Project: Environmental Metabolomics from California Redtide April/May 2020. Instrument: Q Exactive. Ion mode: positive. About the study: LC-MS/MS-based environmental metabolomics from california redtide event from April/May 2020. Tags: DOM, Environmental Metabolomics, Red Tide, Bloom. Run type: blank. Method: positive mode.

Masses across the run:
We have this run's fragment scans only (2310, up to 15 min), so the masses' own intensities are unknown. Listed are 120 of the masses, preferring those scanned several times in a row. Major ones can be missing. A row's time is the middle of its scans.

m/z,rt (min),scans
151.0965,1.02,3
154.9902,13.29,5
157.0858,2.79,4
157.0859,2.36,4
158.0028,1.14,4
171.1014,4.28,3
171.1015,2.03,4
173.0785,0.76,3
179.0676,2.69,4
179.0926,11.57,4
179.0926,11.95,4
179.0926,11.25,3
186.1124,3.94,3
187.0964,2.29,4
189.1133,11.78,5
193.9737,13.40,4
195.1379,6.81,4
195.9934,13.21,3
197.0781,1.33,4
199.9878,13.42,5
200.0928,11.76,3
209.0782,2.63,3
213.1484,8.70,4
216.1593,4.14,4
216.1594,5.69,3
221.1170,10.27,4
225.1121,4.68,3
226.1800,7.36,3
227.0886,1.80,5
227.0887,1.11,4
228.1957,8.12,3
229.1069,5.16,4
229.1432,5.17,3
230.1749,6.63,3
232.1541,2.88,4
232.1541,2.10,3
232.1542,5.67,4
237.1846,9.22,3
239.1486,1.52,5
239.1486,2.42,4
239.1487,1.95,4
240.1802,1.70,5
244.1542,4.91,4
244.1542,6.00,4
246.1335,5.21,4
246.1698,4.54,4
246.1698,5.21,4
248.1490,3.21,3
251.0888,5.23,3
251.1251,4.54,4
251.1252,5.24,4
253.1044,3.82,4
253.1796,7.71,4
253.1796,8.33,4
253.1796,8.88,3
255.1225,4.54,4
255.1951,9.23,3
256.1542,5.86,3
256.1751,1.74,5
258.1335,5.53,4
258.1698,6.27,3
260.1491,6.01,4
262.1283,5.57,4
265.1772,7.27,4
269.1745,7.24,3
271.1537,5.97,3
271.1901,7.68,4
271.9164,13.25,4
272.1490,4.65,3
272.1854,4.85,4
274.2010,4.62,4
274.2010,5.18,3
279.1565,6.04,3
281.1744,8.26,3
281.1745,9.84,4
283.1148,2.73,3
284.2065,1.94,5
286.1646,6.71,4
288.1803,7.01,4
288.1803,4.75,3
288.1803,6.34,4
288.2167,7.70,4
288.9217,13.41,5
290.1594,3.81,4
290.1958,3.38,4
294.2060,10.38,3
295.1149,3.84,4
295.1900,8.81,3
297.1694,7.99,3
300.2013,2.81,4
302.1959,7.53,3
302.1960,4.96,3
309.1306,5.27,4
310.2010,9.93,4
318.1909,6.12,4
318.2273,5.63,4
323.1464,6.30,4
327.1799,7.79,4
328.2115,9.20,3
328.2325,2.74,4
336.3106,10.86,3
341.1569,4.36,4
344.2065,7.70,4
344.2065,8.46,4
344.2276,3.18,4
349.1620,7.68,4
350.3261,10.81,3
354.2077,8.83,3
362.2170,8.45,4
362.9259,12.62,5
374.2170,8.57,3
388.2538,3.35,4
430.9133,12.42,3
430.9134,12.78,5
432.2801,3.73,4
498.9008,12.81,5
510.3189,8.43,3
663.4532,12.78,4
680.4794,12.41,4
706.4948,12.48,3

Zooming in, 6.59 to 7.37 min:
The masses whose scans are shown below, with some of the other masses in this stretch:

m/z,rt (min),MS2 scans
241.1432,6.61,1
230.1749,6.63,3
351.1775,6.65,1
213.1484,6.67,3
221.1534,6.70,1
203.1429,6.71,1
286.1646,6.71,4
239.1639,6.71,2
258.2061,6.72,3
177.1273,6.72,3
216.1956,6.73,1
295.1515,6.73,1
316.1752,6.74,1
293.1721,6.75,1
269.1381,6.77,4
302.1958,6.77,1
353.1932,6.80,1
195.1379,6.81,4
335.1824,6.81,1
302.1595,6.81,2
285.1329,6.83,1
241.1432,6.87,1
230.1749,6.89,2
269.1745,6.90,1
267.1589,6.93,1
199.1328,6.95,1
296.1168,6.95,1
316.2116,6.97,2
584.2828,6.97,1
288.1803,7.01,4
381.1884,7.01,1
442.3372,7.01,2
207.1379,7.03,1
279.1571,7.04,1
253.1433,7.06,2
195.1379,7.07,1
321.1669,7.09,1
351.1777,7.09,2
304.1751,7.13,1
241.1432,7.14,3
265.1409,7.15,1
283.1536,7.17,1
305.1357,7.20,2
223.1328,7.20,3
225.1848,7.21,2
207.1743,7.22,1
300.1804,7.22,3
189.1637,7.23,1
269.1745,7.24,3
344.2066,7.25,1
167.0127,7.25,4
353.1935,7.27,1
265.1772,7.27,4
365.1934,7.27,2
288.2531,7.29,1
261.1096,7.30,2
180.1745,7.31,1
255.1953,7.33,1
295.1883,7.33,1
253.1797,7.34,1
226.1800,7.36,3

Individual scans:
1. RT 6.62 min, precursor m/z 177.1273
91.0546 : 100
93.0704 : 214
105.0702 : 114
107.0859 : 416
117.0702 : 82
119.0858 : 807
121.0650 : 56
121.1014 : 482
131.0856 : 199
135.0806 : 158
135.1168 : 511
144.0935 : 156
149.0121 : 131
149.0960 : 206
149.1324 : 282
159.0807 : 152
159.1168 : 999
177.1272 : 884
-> Ion formula C12H17O+; adduct and structure open. (p = 1.00).
Assigned peaks:
m/z 177.1272 C12H17O+ (precursor)
m/z 159.1168 C12H15+ loss of H2O
m/z 149.1324 C11H17+ loss of CO
m/z 149.0960 C10H13O+ loss of C2H4
m/z 144.0935 C11H12+•
m/z 135.1168 C10H15+ loss of C2H2O
m/z 135.0806 C9H11O+ loss of C3H6
m/z 131.0856 C10H11+ loss of C2H6O
m/z 121.0650 C8H9O+ loss of C4H8
m/z 119.0858 C9H11+ loss of C3H6O
m/z 117.0702 C9H9+ loss of C3H8O
m/z 107.0859 C8H11+ loss of C4H6O
m/z 105.0702 C8H9+ loss of C4H8O
m/z 93.0704 C7H9+ loss of C5H8O
m/z 91.0546 C7H7+ loss of C5H10O

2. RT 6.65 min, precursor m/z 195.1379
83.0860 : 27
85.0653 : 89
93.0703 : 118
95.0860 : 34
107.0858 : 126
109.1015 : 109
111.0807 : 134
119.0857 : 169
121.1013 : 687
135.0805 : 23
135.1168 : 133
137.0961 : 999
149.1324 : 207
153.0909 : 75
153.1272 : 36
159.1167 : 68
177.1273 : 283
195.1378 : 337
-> Ion formula C12H19O2+; adduct and structure open. (p = 1.00).
Assigned peaks:
m/z 195.1378 C12H19O2+ (precursor)
m/z 177.1273 C12H17O+ loss of H2O
m/z 159.1167 C12H15+ loss of 2 H2O
m/z 153.0909 C9H13O2+ loss of C3H6
m/z 149.1324 C11H17+ loss of CH2O2
m/z 135.1168 C10H15+ loss of C2H4O2
m/z 119.0857 C9H11+ loss of C3H8O2
m/z 111.0807 C7H11O+ loss of C5H8O
m/z 109.1015 C8H13+ loss of C4H6O2
m/z 107.0858 C8H11+ loss of C4H8O2
m/z 93.0703 C7H9+
m/z 85.0653 C5H9O+

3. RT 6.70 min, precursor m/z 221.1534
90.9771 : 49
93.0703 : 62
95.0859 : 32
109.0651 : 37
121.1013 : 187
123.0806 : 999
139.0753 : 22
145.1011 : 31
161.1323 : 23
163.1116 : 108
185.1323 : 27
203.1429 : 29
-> Ion formula C14H21O2+; adduct and structure open. (p = 1.00).
Assigned peaks:
m/z 163.1116 C11H15O+ loss of C3H6O
m/z 93.0703 C7H9+

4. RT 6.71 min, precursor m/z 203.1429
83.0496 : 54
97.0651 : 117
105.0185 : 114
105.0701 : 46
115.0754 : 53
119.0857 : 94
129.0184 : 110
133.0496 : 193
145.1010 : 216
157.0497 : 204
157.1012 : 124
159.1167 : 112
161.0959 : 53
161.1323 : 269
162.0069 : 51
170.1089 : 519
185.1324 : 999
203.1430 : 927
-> Ion formula C14H19O+; adduct and structure open. (p = 1.00).
Assigned peaks:
m/z 203.1430 C14H19O+ (precursor)
m/z 185.1324 C14H17+ loss of H2O
m/z 170.1089 C13H14+•
m/z 161.1323 C12H17+ loss of C2H2O
m/z 161.0959 C11H13O+ loss of C3H6
m/z 159.1167 C12H15+ loss of C2H4O
m/z 157.1012 C12H13+ loss of C2H6O
m/z 145.1010 C11H13+ loss of C3H6O
m/z 119.0857 C9H11+ loss of C5H8O
m/z 105.0701 C8H9+ loss of C6H10O
m/z 97.0651 C6H9O+
m/z 83.0496 C5H7O+

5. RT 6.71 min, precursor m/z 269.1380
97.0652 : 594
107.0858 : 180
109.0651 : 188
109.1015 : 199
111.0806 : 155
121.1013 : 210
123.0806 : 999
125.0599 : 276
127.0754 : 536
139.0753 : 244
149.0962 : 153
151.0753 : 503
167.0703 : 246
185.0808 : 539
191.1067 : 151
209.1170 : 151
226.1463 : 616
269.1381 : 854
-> Ion formula C14H21O5+; adduct and structure open. (p = 0.99).
Assigned peaks:
m/z 269.1381 C14H21O5+ (precursor)
m/z 209.1170 C12H17O3+ loss of C2H4O2
m/z 191.1067 C12H15O2+ loss of C2H6O3
m/z 185.0808 C9H13O4+ loss of C5H8O
m/z 167.0703 C9H11O3+
m/z 151.0753 C9H11O2+
m/z 149.0962 C10H13O+
m/z 139.0753 C8H11O2+
m/z 127.0754 C7H11O2+
m/z 125.0599 C7H9O2+
m/z 111.0806 C7H11O+
m/z 109.1015 C8H13+
m/z 109.0651 C7H9O+
m/z 107.0858 C8H11+
m/z 97.0652 C6H9O+

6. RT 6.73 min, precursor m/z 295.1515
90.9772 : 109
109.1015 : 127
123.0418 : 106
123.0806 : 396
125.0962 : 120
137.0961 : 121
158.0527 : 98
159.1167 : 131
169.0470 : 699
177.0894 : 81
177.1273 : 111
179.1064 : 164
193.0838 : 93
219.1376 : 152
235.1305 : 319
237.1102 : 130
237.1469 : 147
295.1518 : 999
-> Best ion formula, uncertain: C14H24NaO5+. (p = 0.56).
Assigned peaks:
m/z 295.1518 C14H24NaO5+ (precursor)
m/z 237.1469 C12H22NaO3+ loss of C2H2O2
m/z 237.1102 C11H18NaO4+ loss of C3H6O
m/z 235.1305 C12H20NaO3+ loss of C2H4O2
m/z 219.1376 C14H19O2+
m/z 193.0838 C9H14NaO3+
m/z 179.1064 C11H15O2+
m/z 177.1273 C12H17O+
m/z 177.0894 C9H14NaO2+
m/z 169.0470 C6H10NaO4+
m/z 159.1167 C12H15+
m/z 125.0962 C8H13O+
m/z 123.0418 C5H8NaO2+
m/z 109.1015 C8H13+

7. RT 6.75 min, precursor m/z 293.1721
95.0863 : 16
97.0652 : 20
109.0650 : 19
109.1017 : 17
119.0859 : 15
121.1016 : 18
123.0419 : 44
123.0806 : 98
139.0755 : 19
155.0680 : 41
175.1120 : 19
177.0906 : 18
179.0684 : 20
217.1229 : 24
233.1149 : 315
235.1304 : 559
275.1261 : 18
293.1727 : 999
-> Best ion formula, uncertain: C15H26NaO4+. (p = 0.65).
Assigned peaks:
m/z 293.1727 C15H26NaO4+ (precursor)
m/z 235.1304 C12H20NaO3+ loss of C3H6O
m/z 233.1149 C12H18NaO3+ loss of C3H8O
m/z 155.0680 C6H12NaO3+
m/z 123.0419 C5H8NaO2+

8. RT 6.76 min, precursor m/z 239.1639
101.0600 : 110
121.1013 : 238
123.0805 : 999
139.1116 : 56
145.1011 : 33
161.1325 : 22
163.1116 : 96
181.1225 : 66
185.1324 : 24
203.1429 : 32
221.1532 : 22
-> Ion formula C14H23O3+; adduct and structure open. (p = 0.97).
Assigned peaks:
m/z 181.1225 C11H17O2+ loss of C3H6O
m/z 163.1116 C11H15O+ loss of C3H8O2
m/z 139.1116 C9H15O+
m/z 101.0600 C5H9O2+

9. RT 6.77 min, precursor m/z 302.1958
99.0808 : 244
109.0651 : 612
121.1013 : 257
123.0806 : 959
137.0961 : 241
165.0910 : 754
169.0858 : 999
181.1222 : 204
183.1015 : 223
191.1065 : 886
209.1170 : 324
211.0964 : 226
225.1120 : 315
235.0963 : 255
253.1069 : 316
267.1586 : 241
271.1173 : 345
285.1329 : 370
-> C15H28NO5+; most likely C15H24O5 as [M+NH4]+. No structure assigned. (p = 0.99).
Assigned peaks:
m/z 225.1120 C12H17O4+
m/z 209.1170 C12H17O3+
m/z 191.1065 C12H15O2+
m/z 183.1015 C10H15O3+
m/z 181.1222 C11H17O2+
m/z 169.0858 C9H13O3+
m/z 165.0910 C10H13O2+
m/z 109.0651 C7H9O+
m/z 99.0808 C6H11O+

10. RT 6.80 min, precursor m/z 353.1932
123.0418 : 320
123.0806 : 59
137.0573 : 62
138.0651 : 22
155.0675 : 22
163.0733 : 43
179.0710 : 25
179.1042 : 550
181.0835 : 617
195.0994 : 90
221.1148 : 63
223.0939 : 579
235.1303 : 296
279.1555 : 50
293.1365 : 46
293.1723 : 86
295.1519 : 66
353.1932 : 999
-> C17H30NaO6+; most likely C17H30O6 as [M+Na]+. No structure assigned. (p = 0.89).
Assigned peaks:
m/z 353.1932 C17H30NaO6+ (precursor)
m/z 295.1519 C14H24NaO5+ loss of C3H6O
m/z 293.1723 C15H26NaO4+ loss of C2H4O2
m/z 293.1365 C14H22NaO5+ loss of C3H8O
m/z 235.1303 C12H20NaO3+
m/z 223.0939 C10H16NaO4+
m/z 221.1148 C11H18NaO3+
m/z 195.0994 C9H16NaO3+
m/z 181.0835 C8H14NaO3+
m/z 179.1042 C9H16NaO2+
m/z 179.0710 C10H11O3+
m/z 163.0733 C8H12NaO2+
m/z 137.0573 C6H10NaO2+
m/z 123.0418 C5H8NaO2+

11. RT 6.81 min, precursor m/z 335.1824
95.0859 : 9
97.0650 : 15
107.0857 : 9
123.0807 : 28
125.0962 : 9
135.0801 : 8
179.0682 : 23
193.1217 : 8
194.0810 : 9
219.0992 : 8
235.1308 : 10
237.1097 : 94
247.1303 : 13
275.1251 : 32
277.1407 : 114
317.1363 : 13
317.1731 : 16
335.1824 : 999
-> C17H28NaO5+; most likely C17H28O5 as [M+Na]+. No structure assigned. (p = 0.81).
Assigned peaks:
m/z 335.1824 C17H28NaO5+ (precursor)
m/z 317.1731 C17H26NaO4+ loss of H2O
m/z 247.1303 C13H20NaO3+ loss of C4H8O2
m/z 237.1097 C11H18NaO4+ loss of C6H10O
m/z 235.1308 C12H20NaO3+
m/z 219.0992 C11H16NaO3+
m/z 179.0682 C8H12NaO3+
m/z 135.0801 C9H11O+
m/z 125.0962 C8H13O+
m/z 107.0857 C8H11+
m/z 97.0650 C6H9O+
m/z 95.0859 C7H11+

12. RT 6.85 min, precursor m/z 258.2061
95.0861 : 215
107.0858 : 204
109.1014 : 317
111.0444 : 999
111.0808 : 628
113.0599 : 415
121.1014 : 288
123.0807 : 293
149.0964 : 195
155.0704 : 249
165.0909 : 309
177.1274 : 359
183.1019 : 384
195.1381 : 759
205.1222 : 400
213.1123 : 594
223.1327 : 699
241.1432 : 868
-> Best ion formula, uncertain: C14H28NO3+. This spectrum alone may not be enough to confirm it. (p = 0.62).
Assigned peaks:
m/z 195.1381 C12H19O2+
m/z 177.1274 C12H17O+
m/z 113.0599 C6H9O2+
m/z 111.0808 C7H11O+
m/z 111.0444 C6H7O2+
m/z 109.1014 C8H13+
m/z 107.0858 C8H11+
m/z 95.0861 C7H11+

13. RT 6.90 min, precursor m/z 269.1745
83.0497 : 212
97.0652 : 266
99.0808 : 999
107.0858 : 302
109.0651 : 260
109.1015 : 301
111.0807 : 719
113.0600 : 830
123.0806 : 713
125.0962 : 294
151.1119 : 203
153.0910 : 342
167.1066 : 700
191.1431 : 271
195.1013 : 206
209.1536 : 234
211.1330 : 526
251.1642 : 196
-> Ion formula C15H25O4+; adduct and structure open. (p = 1.00).
Assigned peaks:
m/z 251.1642 C15H23O3+ loss of H2O
m/z 211.1330 C12H19O3+ loss of C3H6O
m/z 209.1536 C13H21O2+ loss of C2H4O2
m/z 195.1013 C11H15O3+ loss of C4H10O
m/z 191.1431 C13H19O+ loss of C2H6O3
m/z 167.1066 C10H15O2+
m/z 153.0910 C9H13O2+
m/z 151.1119 C10H15O+
m/z 125.0962 C8H13O+
m/z 113.0600 C6H9O2+
m/z 111.0807 C7H11O+
m/z 109.1015 C8H13+
m/z 109.0651 C7H9O+
m/z 107.0858 C8H11+
m/z 99.0808 C6H11O+
m/z 97.0652 C6H9O+
m/z 83.0497 C5H7O+

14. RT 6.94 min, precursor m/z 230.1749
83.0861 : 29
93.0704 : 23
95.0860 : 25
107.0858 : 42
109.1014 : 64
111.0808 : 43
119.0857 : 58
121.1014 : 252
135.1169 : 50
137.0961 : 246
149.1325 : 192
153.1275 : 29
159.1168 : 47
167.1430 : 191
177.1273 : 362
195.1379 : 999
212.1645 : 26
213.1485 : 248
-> C12H24NO3+; most likely C12H20O3 as [M+NH4]+. No structure assigned. (p = 0.97).
Assigned peaks:
m/z 213.1485 C12H21O3+ loss of NH3
m/z 195.1379 C12H19O2+ loss of H2O + NH3
m/z 177.1273 C12H17O+ loss of 2 H2O + NH3
m/z 167.1430 C11H19O+ loss of CH5NO2
m/z 159.1168 C12H15+
m/z 149.1325 C11H17+
m/z 135.1169 C10H15+
m/z 119.0857 C9H11+
m/z 111.0808 C7H11O+
m/z 109.1014 C8H13+
m/z 107.0858 C8H11+

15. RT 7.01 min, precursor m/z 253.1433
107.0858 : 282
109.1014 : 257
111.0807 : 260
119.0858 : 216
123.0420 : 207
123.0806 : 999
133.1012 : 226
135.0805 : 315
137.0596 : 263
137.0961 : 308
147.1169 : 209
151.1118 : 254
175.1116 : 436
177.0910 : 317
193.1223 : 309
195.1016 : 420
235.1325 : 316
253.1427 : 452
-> Ion formula C14H21O4+; adduct and structure open. (p = 0.99).
Assigned peaks:
m/z 253.1427 C14H21O4+ (precursor)
m/z 195.1016 C11H15O3+ loss of C3H6O
m/z 193.1223 C12H17O2+ loss of C2H4O2
m/z 177.0910 C11H13O2+ loss of C3H8O2
m/z 175.1116 C12H15O+ loss of C2H6O3
m/z 151.1118 C10H15O+
m/z 147.1169 C11H15+
m/z 137.0596 C8H9O2+
m/z 135.0805 C9H11O+
m/z 133.1012 C10H13+
m/z 119.0858 C9H11+
m/z 111.0807 C7H11O+
m/z 109.1014 C8H13+
m/z 107.0858 C8H11+

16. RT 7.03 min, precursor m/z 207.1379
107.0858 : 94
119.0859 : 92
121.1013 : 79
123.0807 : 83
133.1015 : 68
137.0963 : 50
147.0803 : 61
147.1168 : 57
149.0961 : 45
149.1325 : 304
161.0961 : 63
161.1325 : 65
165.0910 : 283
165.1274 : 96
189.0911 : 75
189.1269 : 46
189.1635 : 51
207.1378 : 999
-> Ion formula C13H19O2+; adduct and structure open. (p = 0.99).
Assigned peaks:
m/z 207.1378 C13H19O2+ (precursor)
m/z 165.1274 C11H17O+ loss of C2H2O
m/z 165.0910 C10H13O2+ loss of C3H6
m/z 161.1325 C12H17+ loss of CH2O2
m/z 161.0961 C11H13O+ loss of C2H6O
m/z 149.1325 C11H17+ loss of C2H2O2
m/z 149.0961 C10H13O+ loss of C3H6O
m/z 147.1168 C11H15+ loss of C2H4O2
m/z 147.0803 C10H11O+ loss of C3H8O
m/z 133.1015 C10H13+ loss of C3H6O2
m/z 119.0859 C9H11+ loss of C4H8O2
m/z 107.0858 C8H11+

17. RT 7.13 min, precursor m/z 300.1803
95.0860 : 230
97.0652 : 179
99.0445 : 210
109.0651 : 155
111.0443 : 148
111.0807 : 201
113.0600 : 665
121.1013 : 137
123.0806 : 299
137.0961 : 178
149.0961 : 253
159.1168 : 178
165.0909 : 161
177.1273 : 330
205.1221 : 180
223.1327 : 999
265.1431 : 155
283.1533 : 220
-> C15H26NO5+; most likely C15H22O5 as [M+NH4]+. No structure assigned. (p = 0.99).
Assigned peaks:
m/z 223.1327 C13H19O3+ loss of C2H7NO2
m/z 205.1221 C13H17O2+
m/z 177.1273 C12H17O+
m/z 165.0909 C10H13O2+
m/z 159.1168 C12H15+
m/z 149.0961 C10H13O+
m/z 113.0600 C6H9O2+
m/z 111.0807 C7H11O+
m/z 111.0443 C6H7O2+
m/z 109.0651 C7H9O+
m/z 99.0445 C5H7O2+
m/z 97.0652 C6H9O+
m/z 95.0860 C7H11+

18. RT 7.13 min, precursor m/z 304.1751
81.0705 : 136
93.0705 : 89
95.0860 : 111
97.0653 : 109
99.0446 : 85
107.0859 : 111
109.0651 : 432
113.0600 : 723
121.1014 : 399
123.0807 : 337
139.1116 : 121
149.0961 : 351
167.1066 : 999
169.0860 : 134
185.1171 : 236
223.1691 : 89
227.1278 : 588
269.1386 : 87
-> C14H26NO6+; most likely C14H22O6 as [M+NH4]+. No structure assigned. (p = 0.99).
Assigned peaks:
m/z 269.1386 C14H21O5+ loss of H2O + NH3
m/z 227.1278 C12H19O4+ loss of C2H7NO2
m/z 185.1171 C10H17O3+
m/z 169.0860 C9H13O3+
m/z 167.1066 C10H15O2+
m/z 149.0961 C10H13O+
m/z 139.1116 C9H15O+
m/z 113.0600 C6H9O2+
m/z 109.0651 C7H9O+
m/z 107.0859 C8H11+
m/z 99.0446 C5H7O2+
m/z 97.0653 C6H9O+
m/z 95.0860 C7H11+
m/z 93.0705 C7H9+
m/z 81.0705 C6H9+

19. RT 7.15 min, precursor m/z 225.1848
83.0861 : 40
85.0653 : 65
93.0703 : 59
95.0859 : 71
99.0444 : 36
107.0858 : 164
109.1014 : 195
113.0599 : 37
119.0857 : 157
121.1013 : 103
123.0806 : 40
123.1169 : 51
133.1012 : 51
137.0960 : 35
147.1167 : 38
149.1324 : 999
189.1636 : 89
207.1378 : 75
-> C14H25O2+; most likely C14H24O2 as [M+H]+. No structure assigned. (p = 0.74).
Assigned peaks:
m/z 189.1636 C14H21+ loss of 2 H2O
m/z 149.1324 C11H17+ loss of C3H8O2
m/z 123.1169 C9H15+
m/z 119.0857 C9H11+
m/z 109.1014 C8H13+
m/z 107.0858 C8H11+
m/z 95.0859 C7H11+
m/z 93.0703 C7H9+
m/z 85.0653 C5H9O+

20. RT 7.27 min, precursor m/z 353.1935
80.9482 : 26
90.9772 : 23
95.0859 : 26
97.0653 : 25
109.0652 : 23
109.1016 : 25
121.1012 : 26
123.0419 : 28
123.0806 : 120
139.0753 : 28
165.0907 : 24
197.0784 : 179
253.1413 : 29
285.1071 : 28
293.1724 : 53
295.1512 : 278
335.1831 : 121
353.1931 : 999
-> C17H30NaO6+; most likely C17H30O6 as [M+Na]+. No structure assigned. (p = 0.83).
Assigned peaks:
m/z 353.1931 C17H30NaO6+ (precursor)
m/z 335.1831 C17H28NaO5+ loss of H2O
m/z 293.1724 C15H26NaO4+ loss of C2H4O2
m/z 253.1413 C12H22NaO4+
m/z 197.0784 C8H14NaO4+
m/z 165.0907 C10H13O2+
m/z 139.0753 C8H11O2+
m/z 123.0419 C5H8NaO2+
m/z 109.1016 C8H13+
m/z 109.0652 C7H9O+
m/z 97.0653 C6H9O+
m/z 95.0859 C7H11+

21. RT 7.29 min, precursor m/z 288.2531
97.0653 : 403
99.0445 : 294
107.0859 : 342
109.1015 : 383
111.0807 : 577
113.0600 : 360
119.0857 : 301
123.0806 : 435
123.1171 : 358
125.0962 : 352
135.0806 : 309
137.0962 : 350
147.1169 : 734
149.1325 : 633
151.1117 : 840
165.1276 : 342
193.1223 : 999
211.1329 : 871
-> Best ion formula, uncertain: C16H34NO3+. This spectrum alone may not be enough to confirm it. (p = 0.70).
Assigned peaks:
m/z 151.1117 C10H15O+
m/z 149.1325 C11H17+
m/z 147.1169 C11H15+
m/z 135.0806 C9H11O+
m/z 125.0962 C8H13O+
m/z 123.1171 C9H15+
m/z 119.0857 C9H11+
m/z 113.0600 C6H9O2+
m/z 111.0807 C7H11O+
m/z 109.1015 C8H13+
m/z 107.0859 C8H11+
m/z 99.0445 C5H7O2+
m/z 97.0653 C6H9O+

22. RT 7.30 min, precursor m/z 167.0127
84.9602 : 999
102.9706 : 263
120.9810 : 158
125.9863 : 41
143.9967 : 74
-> Reads as inorganic or metal-containing ion. (p = 0.80)

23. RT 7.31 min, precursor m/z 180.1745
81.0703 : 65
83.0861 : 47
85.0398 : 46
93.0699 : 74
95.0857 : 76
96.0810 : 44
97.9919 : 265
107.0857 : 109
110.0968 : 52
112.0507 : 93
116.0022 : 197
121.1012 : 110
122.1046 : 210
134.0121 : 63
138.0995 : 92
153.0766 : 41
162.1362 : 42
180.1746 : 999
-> Best ion formula, uncertain: C12H22N+. May be an in-source fragment.

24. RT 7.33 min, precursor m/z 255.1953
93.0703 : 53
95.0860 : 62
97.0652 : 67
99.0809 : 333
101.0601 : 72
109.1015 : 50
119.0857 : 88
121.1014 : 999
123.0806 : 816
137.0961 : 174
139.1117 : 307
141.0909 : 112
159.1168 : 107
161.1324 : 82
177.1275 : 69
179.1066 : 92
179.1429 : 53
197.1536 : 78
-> C15H27O3+; most likely C15H26O3 as [M+H]+. No structure assigned. (p = 0.78).
Assigned peaks:
m/z 197.1536 C12H21O2+ loss of C3H6O
m/z 179.1429 C12H19O+ loss of C3H8O2
m/z 177.1275 C12H17O+
m/z 161.1324 C12H17+
m/z 159.1168 C12H15+
m/z 141.0909 C8H13O2+
m/z 139.1117 C9H15O+
m/z 119.0857 C9H11+
m/z 109.1015 C8H13+
m/z 101.0601 C5H9O2+
m/z 99.0809 C6H11O+
m/z 97.0652 C6H9O+
m/z 95.0860 C7H11+
m/z 93.0703 C7H9+

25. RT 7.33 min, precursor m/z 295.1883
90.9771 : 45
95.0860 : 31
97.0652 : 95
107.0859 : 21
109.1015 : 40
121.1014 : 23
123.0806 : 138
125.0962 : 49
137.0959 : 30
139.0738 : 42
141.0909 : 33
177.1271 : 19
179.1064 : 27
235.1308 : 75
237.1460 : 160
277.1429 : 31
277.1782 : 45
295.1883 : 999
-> Neutral losses: H2O to 277.1782. Small ions: 125.0962 C8H13O+, 109.1015 C8H13+, 97.0652 C6H9O+, 95.0860 C7H11+. No confident formula. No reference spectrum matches.

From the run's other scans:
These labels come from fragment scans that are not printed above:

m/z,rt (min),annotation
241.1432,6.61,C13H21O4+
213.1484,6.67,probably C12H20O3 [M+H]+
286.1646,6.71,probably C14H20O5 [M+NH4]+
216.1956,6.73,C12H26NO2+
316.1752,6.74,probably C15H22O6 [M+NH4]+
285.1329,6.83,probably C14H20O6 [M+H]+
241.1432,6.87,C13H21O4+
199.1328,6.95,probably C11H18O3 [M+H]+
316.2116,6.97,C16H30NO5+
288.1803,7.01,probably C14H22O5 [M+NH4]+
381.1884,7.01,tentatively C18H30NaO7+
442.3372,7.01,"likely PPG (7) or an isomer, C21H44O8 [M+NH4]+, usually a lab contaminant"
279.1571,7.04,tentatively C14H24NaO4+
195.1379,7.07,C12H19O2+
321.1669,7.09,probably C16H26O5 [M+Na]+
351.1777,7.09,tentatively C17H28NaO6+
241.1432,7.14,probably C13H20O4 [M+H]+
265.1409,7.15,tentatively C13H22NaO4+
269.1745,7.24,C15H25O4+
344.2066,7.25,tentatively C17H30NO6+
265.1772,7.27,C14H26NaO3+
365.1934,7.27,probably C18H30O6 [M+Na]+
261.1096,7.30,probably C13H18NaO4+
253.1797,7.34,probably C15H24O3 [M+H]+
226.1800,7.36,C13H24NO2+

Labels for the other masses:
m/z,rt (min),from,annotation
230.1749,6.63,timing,probably [M+NH4]+ of the molecule that gives 213.1484 (C12H20O3)
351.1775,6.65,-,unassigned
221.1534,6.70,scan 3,C14H21O2+
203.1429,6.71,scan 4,C14H19O+
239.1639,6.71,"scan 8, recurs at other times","C14H23O3+ (perhaps background, or a peak's tail)"
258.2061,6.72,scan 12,tentatively C14H28NO3+
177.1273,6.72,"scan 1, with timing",probably [M+H-2H2O]+ of the molecule that gives 213.1484 (C12H20O3)
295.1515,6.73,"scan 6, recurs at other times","tentatively C14H24NaO5+ (perhaps background, or a peak's tail)"
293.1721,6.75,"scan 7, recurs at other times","tentatively C15H26NaO4+ (perhaps background, or a peak's tail)"
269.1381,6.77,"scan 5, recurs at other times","C14H21O5+ (perhaps background, or a peak's tail)"
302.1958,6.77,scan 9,probably C15H24O5 [M+NH4]+
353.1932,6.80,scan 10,probably C17H30O6 [M+Na]+
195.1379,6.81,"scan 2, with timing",probably [M+H-H2O]+ of the molecule that gives 230.1749 (C12H20O3)
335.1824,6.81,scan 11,probably C17H28O5 [M+Na]+
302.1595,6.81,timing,probably [M+NH4]+ of the molecule that gives 285.1329 (C14H20O6)
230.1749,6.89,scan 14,probably C12H20O3 [M+NH4]+
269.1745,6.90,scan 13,C15H25O4+
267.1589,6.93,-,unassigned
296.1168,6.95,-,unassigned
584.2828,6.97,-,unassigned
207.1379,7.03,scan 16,C13H19O2+
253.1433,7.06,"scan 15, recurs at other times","C14H21O4+ (perhaps background, or a peak's tail)"
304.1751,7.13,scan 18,probably C14H22O6 [M+NH4]+
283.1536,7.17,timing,probably [M+H]+ of the molecule that gives 300.1804 (C15H22O5)
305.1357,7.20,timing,probably [M+Na]+ of the molecule that gives 300.1804 (C15H22O5)
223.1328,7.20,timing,probably [M+H-H2O]+ of the molecule that gives 241.1432 (C13H20O4)
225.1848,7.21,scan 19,probably C14H24O2 [M+H]+
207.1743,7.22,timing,probably [M+H-H2O]+ of the molecule that gives 225.1848 (C14H24O2)
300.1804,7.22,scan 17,probably C15H22O5 [M+NH4]+
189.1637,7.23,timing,probably [M+H-2H2O]+ of the molecule that gives 225.1848 (C14H24O2)
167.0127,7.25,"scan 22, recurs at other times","probably an inorganic or metal-containing ion (perhaps background, or a peak's tail)"
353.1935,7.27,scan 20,probably C17H30O6 [M+Na]+
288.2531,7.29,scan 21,tentatively C16H34NO3+
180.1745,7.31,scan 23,tentatively C12H22N+
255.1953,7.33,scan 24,probably C15H26O3 [M+H]+
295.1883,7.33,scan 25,unassigned

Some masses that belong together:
- At 6.67 min, 3 masses probably come from one molecule, C12H20O3: 213.1484 [M+H]+, 230.1749 [M+NH4]+ and 177.1273 [M+H-2H2O]+.
- At 6.83 min, 2 masses probably come from one molecule, C14H20O6: 285.1329 [M+H]+ and 302.1595 [M+NH4]+.
- At 6.89 min, 2 masses probably come from one molecule, C12H20O3: 230.1749 [M+NH4]+ and 195.1379 [M+H-H2O]+.
- At 7.14 min, 2 masses probably come from one molecule, C13H20O4: 241.1432 [M+H]+ and 223.1328 [M+H-H2O]+.
- At 7.21 min, 3 masses probably come from one molecule, C14H24O2: 225.1848 [M+H]+, 207.1743 [M+H-H2O]+ and 189.1637 [M+H-2H2O]+.
- At 7.22 min, 3 masses probably come from one molecule, C15H22O5: 300.1804 [M+NH4]+, 283.1536 [M+H]+ and 305.1357 [M+Na]+.